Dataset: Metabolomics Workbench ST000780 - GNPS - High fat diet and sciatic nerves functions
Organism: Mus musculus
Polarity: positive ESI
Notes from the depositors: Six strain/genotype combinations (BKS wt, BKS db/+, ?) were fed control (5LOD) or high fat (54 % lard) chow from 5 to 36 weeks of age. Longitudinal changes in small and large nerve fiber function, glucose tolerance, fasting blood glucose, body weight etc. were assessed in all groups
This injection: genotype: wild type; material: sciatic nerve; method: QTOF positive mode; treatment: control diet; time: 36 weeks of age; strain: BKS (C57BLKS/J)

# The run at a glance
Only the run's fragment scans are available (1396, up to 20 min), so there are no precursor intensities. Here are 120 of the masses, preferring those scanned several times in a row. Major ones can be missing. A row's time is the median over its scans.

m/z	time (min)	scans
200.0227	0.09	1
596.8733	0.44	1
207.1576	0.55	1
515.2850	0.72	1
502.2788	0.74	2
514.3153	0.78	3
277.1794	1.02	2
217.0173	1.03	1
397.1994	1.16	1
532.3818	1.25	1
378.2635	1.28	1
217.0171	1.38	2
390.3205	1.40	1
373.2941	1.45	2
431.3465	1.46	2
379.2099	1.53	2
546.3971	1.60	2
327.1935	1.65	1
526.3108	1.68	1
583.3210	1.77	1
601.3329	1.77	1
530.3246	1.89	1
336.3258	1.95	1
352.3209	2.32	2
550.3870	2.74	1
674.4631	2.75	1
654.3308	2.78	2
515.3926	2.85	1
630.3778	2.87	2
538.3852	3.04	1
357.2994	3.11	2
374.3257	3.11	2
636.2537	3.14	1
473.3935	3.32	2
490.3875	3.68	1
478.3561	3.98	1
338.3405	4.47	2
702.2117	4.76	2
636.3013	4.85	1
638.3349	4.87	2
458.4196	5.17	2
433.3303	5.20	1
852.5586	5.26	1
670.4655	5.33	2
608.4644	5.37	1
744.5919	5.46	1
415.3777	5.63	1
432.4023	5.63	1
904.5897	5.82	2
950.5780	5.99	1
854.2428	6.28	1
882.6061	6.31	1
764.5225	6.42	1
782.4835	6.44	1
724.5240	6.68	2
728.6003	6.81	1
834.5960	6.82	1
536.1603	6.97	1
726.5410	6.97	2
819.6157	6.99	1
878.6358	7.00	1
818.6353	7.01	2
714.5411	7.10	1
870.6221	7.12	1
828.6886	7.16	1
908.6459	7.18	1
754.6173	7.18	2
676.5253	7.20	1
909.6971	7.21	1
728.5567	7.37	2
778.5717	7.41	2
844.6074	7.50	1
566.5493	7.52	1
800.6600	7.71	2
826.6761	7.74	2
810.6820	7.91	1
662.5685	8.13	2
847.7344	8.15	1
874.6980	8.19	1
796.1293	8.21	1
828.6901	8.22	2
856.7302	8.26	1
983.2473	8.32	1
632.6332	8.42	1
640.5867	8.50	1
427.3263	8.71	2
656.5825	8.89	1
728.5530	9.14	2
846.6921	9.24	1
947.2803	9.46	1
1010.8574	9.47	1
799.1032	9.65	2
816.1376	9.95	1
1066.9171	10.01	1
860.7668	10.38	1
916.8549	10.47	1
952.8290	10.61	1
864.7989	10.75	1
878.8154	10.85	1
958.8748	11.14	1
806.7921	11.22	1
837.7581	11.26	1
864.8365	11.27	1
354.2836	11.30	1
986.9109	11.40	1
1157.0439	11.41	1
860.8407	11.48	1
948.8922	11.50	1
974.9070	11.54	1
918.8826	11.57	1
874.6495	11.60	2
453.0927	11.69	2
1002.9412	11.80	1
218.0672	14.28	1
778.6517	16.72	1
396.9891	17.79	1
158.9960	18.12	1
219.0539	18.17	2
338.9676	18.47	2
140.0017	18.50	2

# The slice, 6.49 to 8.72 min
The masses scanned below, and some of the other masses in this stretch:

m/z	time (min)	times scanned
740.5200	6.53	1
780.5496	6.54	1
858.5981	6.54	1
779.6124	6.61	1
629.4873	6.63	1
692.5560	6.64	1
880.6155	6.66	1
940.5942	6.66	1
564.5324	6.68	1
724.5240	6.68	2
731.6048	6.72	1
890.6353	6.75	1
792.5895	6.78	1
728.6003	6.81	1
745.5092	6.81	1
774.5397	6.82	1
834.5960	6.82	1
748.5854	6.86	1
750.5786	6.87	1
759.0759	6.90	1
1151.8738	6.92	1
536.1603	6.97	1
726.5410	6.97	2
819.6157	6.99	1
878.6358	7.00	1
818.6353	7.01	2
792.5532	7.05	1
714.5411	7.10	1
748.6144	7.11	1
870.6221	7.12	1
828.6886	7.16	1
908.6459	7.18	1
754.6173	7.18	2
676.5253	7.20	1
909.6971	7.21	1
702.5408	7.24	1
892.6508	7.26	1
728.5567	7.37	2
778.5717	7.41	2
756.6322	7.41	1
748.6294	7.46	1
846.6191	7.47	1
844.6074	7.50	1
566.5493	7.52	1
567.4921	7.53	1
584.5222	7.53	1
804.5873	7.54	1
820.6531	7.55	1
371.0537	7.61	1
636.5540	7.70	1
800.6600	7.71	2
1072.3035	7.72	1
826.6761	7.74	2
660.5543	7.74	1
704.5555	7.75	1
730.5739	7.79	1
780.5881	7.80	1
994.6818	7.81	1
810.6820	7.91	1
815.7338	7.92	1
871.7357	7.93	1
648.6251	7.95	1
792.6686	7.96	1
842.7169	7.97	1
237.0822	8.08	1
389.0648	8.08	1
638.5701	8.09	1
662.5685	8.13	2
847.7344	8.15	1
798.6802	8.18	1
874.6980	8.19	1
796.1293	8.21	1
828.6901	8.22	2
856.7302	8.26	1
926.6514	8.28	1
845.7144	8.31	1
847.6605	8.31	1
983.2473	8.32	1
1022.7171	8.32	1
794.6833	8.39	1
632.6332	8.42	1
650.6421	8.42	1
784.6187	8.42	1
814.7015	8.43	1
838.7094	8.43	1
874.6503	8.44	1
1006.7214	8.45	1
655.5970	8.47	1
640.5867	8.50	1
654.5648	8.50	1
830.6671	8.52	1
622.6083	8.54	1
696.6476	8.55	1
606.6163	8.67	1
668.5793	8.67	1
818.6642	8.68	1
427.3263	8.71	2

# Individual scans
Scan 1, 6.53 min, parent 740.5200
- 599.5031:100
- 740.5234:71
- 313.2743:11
The ion is C41H75NO8P+. Likely class: Glycerophospholipids.
Peak formulas, by exact mass: m/z 740.5234 C41H75NO8P+ precursor; m/z 599.5031 C39H67O4+; m/z 313.2743 C19H37O3+

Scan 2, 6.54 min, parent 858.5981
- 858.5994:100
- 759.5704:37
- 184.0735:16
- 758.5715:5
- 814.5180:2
Likely formula C50H84NO8P ([M+H]+, ion C50H85NO8P+).
Peak formulas, by exact mass: m/z 858.5994 C50H85NO8P+ precursor; m/z 759.5704 C46H80O6P+; m/z 184.0735 C5H15NO4P+

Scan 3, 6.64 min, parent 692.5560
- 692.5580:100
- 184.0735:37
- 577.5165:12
[M+H]+ of PC O-30:0, C38H78NO7P (rule-based lipid annotation).
Peak formulas, by exact mass: m/z 692.5580 C38H79NO7P+ precursor; m/z 577.5165 C37H69O4+; m/z 184.0735 C5H15NO4P+

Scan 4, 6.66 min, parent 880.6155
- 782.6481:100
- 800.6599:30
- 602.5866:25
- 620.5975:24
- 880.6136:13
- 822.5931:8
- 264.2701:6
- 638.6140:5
Likely formula C46H89NO12S ([M+H]+, ion C46H90NO12S+). Likely class: Sphingolipids.
Peak formulas, by exact mass: m/z 880.6136 C46H90NO12S+ precursor; m/z 800.6599 C46H90NO9+; m/z 782.6481 C46H88NO8+; m/z 620.5975 C40H78NO3+; m/z 602.5866 C40H76NO2+; m/z 264.2701 C18H34N+

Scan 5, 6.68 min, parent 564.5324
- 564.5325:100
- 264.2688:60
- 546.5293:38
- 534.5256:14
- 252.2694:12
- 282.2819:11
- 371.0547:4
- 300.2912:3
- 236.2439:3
The fragments point to ceramide: Cer 18:1;O2/18:1, C36H69NO3, [M+H]+.
Peak formulas, by exact mass: m/z 564.5325 C36H70NO3+ precursor; m/z 534.5256 C35H68NO2+; m/z 300.2912 C18H38NO2+; m/z 264.2688 C18H34N+; m/z 252.2694 C17H34N+

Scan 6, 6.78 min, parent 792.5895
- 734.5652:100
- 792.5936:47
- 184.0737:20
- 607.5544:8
Probably PC O-38:6, C46H82NO7P, as [M+H]+.
Peak formulas, by exact mass: m/z 792.5936 C46H83NO7P+ precursor; m/z 734.5652 C44H79O6P+•; m/z 184.0737 C5H15NO4P+

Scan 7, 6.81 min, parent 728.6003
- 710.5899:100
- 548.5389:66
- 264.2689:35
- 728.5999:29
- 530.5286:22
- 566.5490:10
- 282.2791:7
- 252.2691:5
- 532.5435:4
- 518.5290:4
The fragments point to hexosylceramide: HexCer 18:1;O2/18:0, C42H81NO8, [M+H]+.
Peak formulas, by exact mass: m/z 728.5999 C42H82NO8+ precursor; m/z 710.5899 C42H80NO7+; m/z 566.5490 C36H72NO3+; m/z 548.5389 C36H70NO2+; m/z 532.5435 C36H70NO+; m/z 530.5286 C36H68NO+; m/z 518.5290 C35H68NO+; m/z 282.2791 C18H36NO+; m/z 264.2689 C18H34N+; m/z 252.2691 C17H34N+

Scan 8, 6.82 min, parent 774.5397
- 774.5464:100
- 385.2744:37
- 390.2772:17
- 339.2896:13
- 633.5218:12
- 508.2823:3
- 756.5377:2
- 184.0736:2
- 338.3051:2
The ion is C45H77NO7P+. Likely class: Glycerophospholipids.
Peak formulas, by exact mass: m/z 774.5464 C45H77NO7P+ precursor; m/z 756.5377 C45H75NO6P+; m/z 508.2823 C27H43NO6P+; m/z 339.2896 C21H39O3+; m/z 338.3051 C21H40NO2+; m/z 184.0736 C5H15NO4P+

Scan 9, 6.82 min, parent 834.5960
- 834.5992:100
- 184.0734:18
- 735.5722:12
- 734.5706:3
Level 3: PC 40:6 | C48H84NO8P | [M+H]+.
Peak formulas, by exact mass: m/z 834.5992 C48H85NO8P+ precursor; m/z 184.0734 C5H15NO4P+

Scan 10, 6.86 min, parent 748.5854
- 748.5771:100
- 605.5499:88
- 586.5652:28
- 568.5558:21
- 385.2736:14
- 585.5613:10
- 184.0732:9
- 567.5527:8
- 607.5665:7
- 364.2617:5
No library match. Candidate ion formulas, none certain: C41H83NO8P+ 0.64. Top candidate: [M+H]+ of C41H82NO8P. Under C41H83NO8P+: assigned product ions: 607.5665 C39H75O4+, 605.5499 C39H73O4+, 585.5613 C40H73O2+, 567.5527 C40H71O+, 184.0732 C5H15NO4P+.

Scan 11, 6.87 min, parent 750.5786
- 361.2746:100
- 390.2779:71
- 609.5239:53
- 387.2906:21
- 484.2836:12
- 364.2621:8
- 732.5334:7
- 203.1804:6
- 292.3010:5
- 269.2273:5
Appears at about the same time as scan 7, and the two masses fit one molecule, C42H81NO8, as [M+H]+ there and [M+Na]+ here. Probably HexCer 36:1;O2, C42H81NO8, as [M+Na]+. This ion alone may not settle the call.
Peak formulas, by exact mass: m/z 387.2906 C25H39O3+; m/z 361.2746 C23H37O3+; m/z 292.3010 C20H38N+; m/z 269.2273 C20H29+; m/z 203.1804 C15H23+

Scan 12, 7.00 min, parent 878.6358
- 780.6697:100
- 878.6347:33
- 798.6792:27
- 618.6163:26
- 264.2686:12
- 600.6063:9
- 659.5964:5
Likely formula C47H91NO11S ([M+H]+, ion C47H92NO11S+). Likely class: Sphingolipids.
Peak formulas, by exact mass: m/z 878.6347 C47H92NO11S+ precursor; m/z 798.6792 C47H92NO8+; m/z 780.6697 C47H90NO7+; m/z 659.5964 C43H79O4+; m/z 618.6163 C41H80NO2+; m/z 600.6063 C41H78NO+; m/z 264.2686 C18H34N+

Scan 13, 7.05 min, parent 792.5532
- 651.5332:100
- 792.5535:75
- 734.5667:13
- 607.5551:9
Lipid: PE 40:6 (C45H78NO8P, [M+H]+).

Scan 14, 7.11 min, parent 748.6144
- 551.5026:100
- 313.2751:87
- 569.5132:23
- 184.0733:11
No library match. Candidate ion formulas, none certain: C42H87NO7P+ 0.33.

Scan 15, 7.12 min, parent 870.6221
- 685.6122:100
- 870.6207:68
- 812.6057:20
phosphatidylserine; PS 42:3; C48H88NO10P; [M+H]+. Only the total of carbons and double bonds is known.
Peak formulas, by exact mass: m/z 870.6207 C48H89NO10P+ precursor; m/z 685.6122 C45H81O4+

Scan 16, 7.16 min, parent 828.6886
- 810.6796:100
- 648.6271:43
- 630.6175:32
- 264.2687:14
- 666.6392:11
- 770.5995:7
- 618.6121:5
The ion is C48H94NO9+. Likely class: Sphingolipids.
Peak formulas, by exact mass: m/z 810.6796 C48H92NO8+; m/z 666.6392 C42H84NO4+; m/z 648.6271 C42H82NO3+; m/z 630.6175 C42H80NO2+; m/z 264.2687 C18H34N+

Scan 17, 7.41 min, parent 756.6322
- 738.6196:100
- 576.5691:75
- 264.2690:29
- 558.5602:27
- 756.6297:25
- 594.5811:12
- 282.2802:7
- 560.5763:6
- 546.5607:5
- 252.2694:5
The ion is C44H86NO8+. Likely class: Sphingolipids.
Peak formulas, by exact mass: m/z 756.6297 C44H86NO8+ precursor; m/z 594.5811 C38H76NO3+; m/z 576.5691 C38H74NO2+; m/z 560.5763 C38H74NO+; m/z 558.5602 C38H72NO+; m/z 546.5607 C37H72NO+; m/z 282.2802 C18H36NO+; m/z 264.2690 C18H34N+; m/z 252.2694 C17H34N+

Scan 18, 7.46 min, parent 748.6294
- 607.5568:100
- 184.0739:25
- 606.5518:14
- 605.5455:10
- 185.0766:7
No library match. Candidate ion formulas, none certain: C41H87N3O6P+ 0.18.

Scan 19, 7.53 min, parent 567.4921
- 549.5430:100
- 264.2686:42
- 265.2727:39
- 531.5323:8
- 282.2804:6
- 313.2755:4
The ion is C35H67O5+. Some main peaks are unassigned, so the spectrum may be mixed.

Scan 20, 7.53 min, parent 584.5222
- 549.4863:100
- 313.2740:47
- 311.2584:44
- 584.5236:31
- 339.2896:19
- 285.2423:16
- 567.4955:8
Level 3: DG 32:1 | C35H66O5 | [M+NH4]+.
Peak formulas, by exact mass: m/z 584.5236 C35H70NO5+ precursor; m/z 567.4955 C35H67O5+; m/z 549.4863 C35H65O4+; m/z 339.2896 C21H39O3+; m/z 313.2740 C19H37O3+; m/z 311.2584 C19H35O3+; m/z 285.2423 C17H33O3+

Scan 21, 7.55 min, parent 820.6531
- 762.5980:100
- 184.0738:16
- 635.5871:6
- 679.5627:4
Best ion formula, uncertain: C49H91NO6P+. This ion alone may not settle the call.
Peak formulas, by exact mass: m/z 762.5980 C46H83O6P+•; m/z 184.0738 C5H15NO4P+

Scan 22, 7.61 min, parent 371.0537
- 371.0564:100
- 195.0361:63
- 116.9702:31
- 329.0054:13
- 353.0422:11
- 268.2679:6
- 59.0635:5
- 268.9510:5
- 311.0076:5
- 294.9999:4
Likely metal adduct ion.

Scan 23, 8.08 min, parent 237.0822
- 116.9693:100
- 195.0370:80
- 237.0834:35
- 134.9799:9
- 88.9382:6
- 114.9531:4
Likely inorganic or metal-containing ion.

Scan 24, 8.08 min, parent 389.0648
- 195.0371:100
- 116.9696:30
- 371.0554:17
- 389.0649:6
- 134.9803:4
Possibly a dimer of the ion at 195.0371. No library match. Candidate ion formulas, none certain: C19H13F3N2O2P+ 0.47. Precursor loses H2O to 371.0554.

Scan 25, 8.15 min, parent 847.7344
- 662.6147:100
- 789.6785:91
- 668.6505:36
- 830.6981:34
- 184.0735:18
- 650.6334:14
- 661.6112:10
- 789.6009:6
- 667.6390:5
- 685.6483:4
Best ion formula, uncertain: C48H99N2O9+. This ion alone may not settle the call.
Peak formulas, by exact mass: m/z 789.6785 C46H93O9+; m/z 668.6505 C46H84O2+•; m/z 661.6112 C38H81N2O6+

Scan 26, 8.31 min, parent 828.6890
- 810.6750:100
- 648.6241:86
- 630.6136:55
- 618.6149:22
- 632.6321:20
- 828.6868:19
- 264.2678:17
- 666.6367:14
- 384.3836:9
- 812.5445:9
The ion is C48H94NO9+. Likely class: Sphingolipids.
Peak formulas, by exact mass: m/z 828.6868 C48H94NO9+ precursor; m/z 666.6367 C42H84NO4+; m/z 648.6241 C46H80O+•; m/z 632.6321 C42H82NO2+; m/z 630.6136 C46H78+•; m/z 384.3836 C24H50NO2+; m/z 264.2678 C18H34N+

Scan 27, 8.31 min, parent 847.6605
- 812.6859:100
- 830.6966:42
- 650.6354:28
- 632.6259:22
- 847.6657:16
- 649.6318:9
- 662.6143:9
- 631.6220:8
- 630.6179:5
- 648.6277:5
Best ion formula, uncertain: C49H92NaO9+. This ion alone may not settle the call. Some main peaks are unassigned, so the spectrum may be mixed.

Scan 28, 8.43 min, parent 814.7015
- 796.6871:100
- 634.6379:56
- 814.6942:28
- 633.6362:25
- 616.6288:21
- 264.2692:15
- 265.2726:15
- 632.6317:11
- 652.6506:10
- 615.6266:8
Best ion formula, uncertain: C48H94NO8+. What was isolated is the M+2 isotope of that ion.

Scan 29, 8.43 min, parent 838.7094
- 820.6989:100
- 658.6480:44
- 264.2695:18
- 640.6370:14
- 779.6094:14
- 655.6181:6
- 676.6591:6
Likely formula C50H95NO8 ([M+H]+, ion C50H96NO8+).
Peak formulas, by exact mass: m/z 820.6989 C50H94NO7+; m/z 676.6591 C44H86NO3+; m/z 658.6480 C44H84NO2+; m/z 264.2695 C18H34N+

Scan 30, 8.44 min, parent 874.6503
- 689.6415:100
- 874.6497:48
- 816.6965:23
The ion is C48H93NO10P+. Likely class: Glycerophospholipids.

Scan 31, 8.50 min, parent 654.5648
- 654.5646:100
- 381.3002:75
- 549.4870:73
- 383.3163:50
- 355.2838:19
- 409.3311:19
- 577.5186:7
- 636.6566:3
triacylglycerol; TG 36:1; C39H72O6; [M+NH4]+.
Peak formulas, by exact mass: m/z 654.5646 C39H76NO6+ precursor; m/z 577.5186 C37H69O4+; m/z 549.4870 C35H65O4+; m/z 409.3311 C25H45O4+; m/z 383.3163 C23H43O4+; m/z 381.3002 C23H41O4+; m/z 355.2838 C21H39O4+

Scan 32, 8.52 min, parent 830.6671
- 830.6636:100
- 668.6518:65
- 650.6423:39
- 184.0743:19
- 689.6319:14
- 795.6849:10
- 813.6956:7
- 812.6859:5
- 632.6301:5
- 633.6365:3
The ion is C47H93NO8P+. Likely class: Glycerophospholipids.
Peak formulas, by exact mass: m/z 830.6636 C47H93NO8P+ precursor; m/z 650.6423 C42H84NO3+; m/z 633.6365 C46H81+; m/z 184.0743 C5H15NO4P+

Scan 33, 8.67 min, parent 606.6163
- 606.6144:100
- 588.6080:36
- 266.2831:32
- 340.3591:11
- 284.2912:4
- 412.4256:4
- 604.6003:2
The ion is C40H80NO2+.
Peak formulas, by exact mass: m/z 606.6144 C40H80NO2+ precursor; m/z 588.6080 C40H78NO+; m/z 340.3591 C22H46NO+; m/z 266.2831 C18H36N+

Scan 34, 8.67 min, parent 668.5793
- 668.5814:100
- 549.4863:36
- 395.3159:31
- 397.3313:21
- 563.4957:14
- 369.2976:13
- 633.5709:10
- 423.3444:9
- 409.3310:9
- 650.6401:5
The ion is C40H78NO6+. Likely class: Glycerolipids.
Peak formulas, by exact mass: m/z 668.5814 C40H78NO6+ precursor; m/z 633.5709 C40H75NO4+•; m/z 549.4863 C35H65O4+; m/z 409.3310 C25H45O4+; m/z 397.3313 C24H45O4+; m/z 395.3159 C24H43O4+

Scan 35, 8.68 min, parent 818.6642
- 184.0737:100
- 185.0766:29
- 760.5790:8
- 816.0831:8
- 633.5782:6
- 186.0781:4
phosphatidylcholine; PC 38:0; C46H92NO8P; [M+H]+. Only the total of carbons and double bonds is known.
Peak formulas, by exact mass: m/z 633.5782 C41H77O4+; m/z 184.0737 C5H15NO4P+

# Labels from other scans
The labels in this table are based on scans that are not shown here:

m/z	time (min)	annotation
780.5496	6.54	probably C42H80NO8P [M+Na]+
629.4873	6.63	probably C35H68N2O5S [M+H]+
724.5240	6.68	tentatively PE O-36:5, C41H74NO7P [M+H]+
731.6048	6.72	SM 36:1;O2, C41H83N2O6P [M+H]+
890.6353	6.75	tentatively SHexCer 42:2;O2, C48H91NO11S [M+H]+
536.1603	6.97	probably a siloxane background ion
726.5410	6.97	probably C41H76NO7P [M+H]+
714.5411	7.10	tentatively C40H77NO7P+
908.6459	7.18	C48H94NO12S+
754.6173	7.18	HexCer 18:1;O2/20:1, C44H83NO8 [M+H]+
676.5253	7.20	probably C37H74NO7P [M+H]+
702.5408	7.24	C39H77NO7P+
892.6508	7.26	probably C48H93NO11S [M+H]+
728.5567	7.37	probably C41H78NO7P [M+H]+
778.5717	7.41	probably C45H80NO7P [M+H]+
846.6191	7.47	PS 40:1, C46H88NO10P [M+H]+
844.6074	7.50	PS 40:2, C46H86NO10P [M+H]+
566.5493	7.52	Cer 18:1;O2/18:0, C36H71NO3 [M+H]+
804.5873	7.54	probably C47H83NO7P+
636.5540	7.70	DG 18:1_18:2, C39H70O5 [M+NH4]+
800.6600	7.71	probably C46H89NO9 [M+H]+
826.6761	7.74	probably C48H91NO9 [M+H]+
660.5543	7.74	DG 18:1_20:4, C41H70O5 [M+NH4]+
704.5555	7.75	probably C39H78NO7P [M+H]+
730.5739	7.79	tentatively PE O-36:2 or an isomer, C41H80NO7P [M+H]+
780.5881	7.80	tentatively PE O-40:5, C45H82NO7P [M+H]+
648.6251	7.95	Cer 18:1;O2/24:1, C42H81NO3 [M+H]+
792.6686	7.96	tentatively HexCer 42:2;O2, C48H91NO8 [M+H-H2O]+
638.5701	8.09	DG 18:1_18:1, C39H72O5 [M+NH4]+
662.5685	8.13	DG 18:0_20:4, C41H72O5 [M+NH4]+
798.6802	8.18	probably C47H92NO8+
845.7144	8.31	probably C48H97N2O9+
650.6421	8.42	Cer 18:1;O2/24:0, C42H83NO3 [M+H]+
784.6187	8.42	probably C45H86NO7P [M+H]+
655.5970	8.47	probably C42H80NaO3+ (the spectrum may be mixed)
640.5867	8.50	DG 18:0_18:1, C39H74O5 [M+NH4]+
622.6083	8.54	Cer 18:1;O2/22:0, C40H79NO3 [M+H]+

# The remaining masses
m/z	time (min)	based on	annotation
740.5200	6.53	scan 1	C41H75NO8P+
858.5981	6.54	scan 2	probably C50H84NO8P [M+H]+
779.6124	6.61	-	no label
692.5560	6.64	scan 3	PC O-30:0, C38H78NO7P [M+H]+
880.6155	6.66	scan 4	probably C46H89NO12S [M+H]+
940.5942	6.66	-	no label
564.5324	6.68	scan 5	Cer 18:1;O2/18:1, C36H69NO3 [M+H]+
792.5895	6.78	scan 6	likely PC O-38:6, C46H82NO7P [M+H]+
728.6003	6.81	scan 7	HexCer 18:1;O2/18:0, C42H81NO8 [M+H]+
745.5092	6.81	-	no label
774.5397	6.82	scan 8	C45H77NO7P+
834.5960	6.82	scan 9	PC 40:6, C48H84NO8P [M+H]+
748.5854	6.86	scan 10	no label
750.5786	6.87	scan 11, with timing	probably [M+Na]+ of the molecule that gives 728.6003 (HexCer 18:1;O2/18:0)
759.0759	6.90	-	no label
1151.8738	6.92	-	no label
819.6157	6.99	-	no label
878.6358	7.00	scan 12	probably C47H91NO11S [M+H]+
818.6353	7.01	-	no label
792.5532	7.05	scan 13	PE 40:6, C45H78NO8P [M+H]+
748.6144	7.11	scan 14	no label
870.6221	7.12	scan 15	PS 42:3, C48H88NO10P [M+H]+
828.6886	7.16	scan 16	C48H94NO9+
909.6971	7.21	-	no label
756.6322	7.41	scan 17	C44H86NO8+
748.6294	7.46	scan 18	no label
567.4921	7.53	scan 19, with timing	probably [M+H]+ of the molecule that gives 584.5222 (DG 32:1)
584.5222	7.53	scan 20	DG 32:1, C35H66O5 [M+NH4]+
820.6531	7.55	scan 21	tentatively C49H91NO6P+
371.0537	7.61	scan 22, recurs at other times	probably a metal adduct ion (perhaps background, or a peak's tail)
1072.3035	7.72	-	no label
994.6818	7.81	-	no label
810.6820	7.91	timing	probably [M+H]+ of the molecule that gives 792.6686 (tentatively HexCer 42:2;O2)
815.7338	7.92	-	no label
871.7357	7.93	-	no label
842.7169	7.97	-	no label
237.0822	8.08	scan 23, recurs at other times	probably an inorganic or metal-containing ion (perhaps background, or a peak's tail)
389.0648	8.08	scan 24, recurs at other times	no label (perhaps background, or a peak's tail)
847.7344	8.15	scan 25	tentatively C48H99N2O9+
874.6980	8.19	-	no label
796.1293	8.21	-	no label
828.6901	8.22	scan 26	C48H94NO9+
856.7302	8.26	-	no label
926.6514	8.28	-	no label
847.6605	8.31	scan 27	tentatively C49H92NaO9+ (the spectrum may be mixed)
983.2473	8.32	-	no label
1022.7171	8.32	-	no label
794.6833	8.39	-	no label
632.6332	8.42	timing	probably [M+H-H2O]+ of the molecule that gives 650.6421 (Cer 18:1;O2/24:0)
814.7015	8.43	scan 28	perhaps an isotope peak of C48H94NO8+
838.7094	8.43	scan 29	probably C50H95NO8 [M+H]+
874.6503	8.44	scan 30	C48H93NO10P+
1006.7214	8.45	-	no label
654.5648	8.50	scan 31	TG 36:1, C39H72O6 [M+NH4]+
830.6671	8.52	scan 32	C47H93NO8P+
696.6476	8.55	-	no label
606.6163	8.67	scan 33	C40H80NO2+
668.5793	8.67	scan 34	C40H78NO6+
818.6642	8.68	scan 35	PC 38:0, C46H92NO8P [M+H]+
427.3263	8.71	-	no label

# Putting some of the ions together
- At 6.81 min, 2 masses probably come from one molecule, HexCer 18:1;O2/18:0 (C42H81NO8): 728.6003 [M+H]+ and 750.5786 [M+Na]+.
- At 7.53 min, 2 masses probably come from one molecule, DG 32:1 (C35H66O5): 584.5222 [M+NH4]+ and 567.4921 [M+H]+.
- At 7.96 min, 2 masses probably come from one molecule, tentatively HexCer 42:2;O2 (C48H91NO8): 792.6686 [M+H-H2O]+ and 810.6820 [M+H]+.
- At 8.42 min, 2 masses probably come from one molecule, Cer 18:1;O2/24:0 (C42H83NO3): 650.6421 [M+H]+ and 632.6332 [M+H-H2O]+.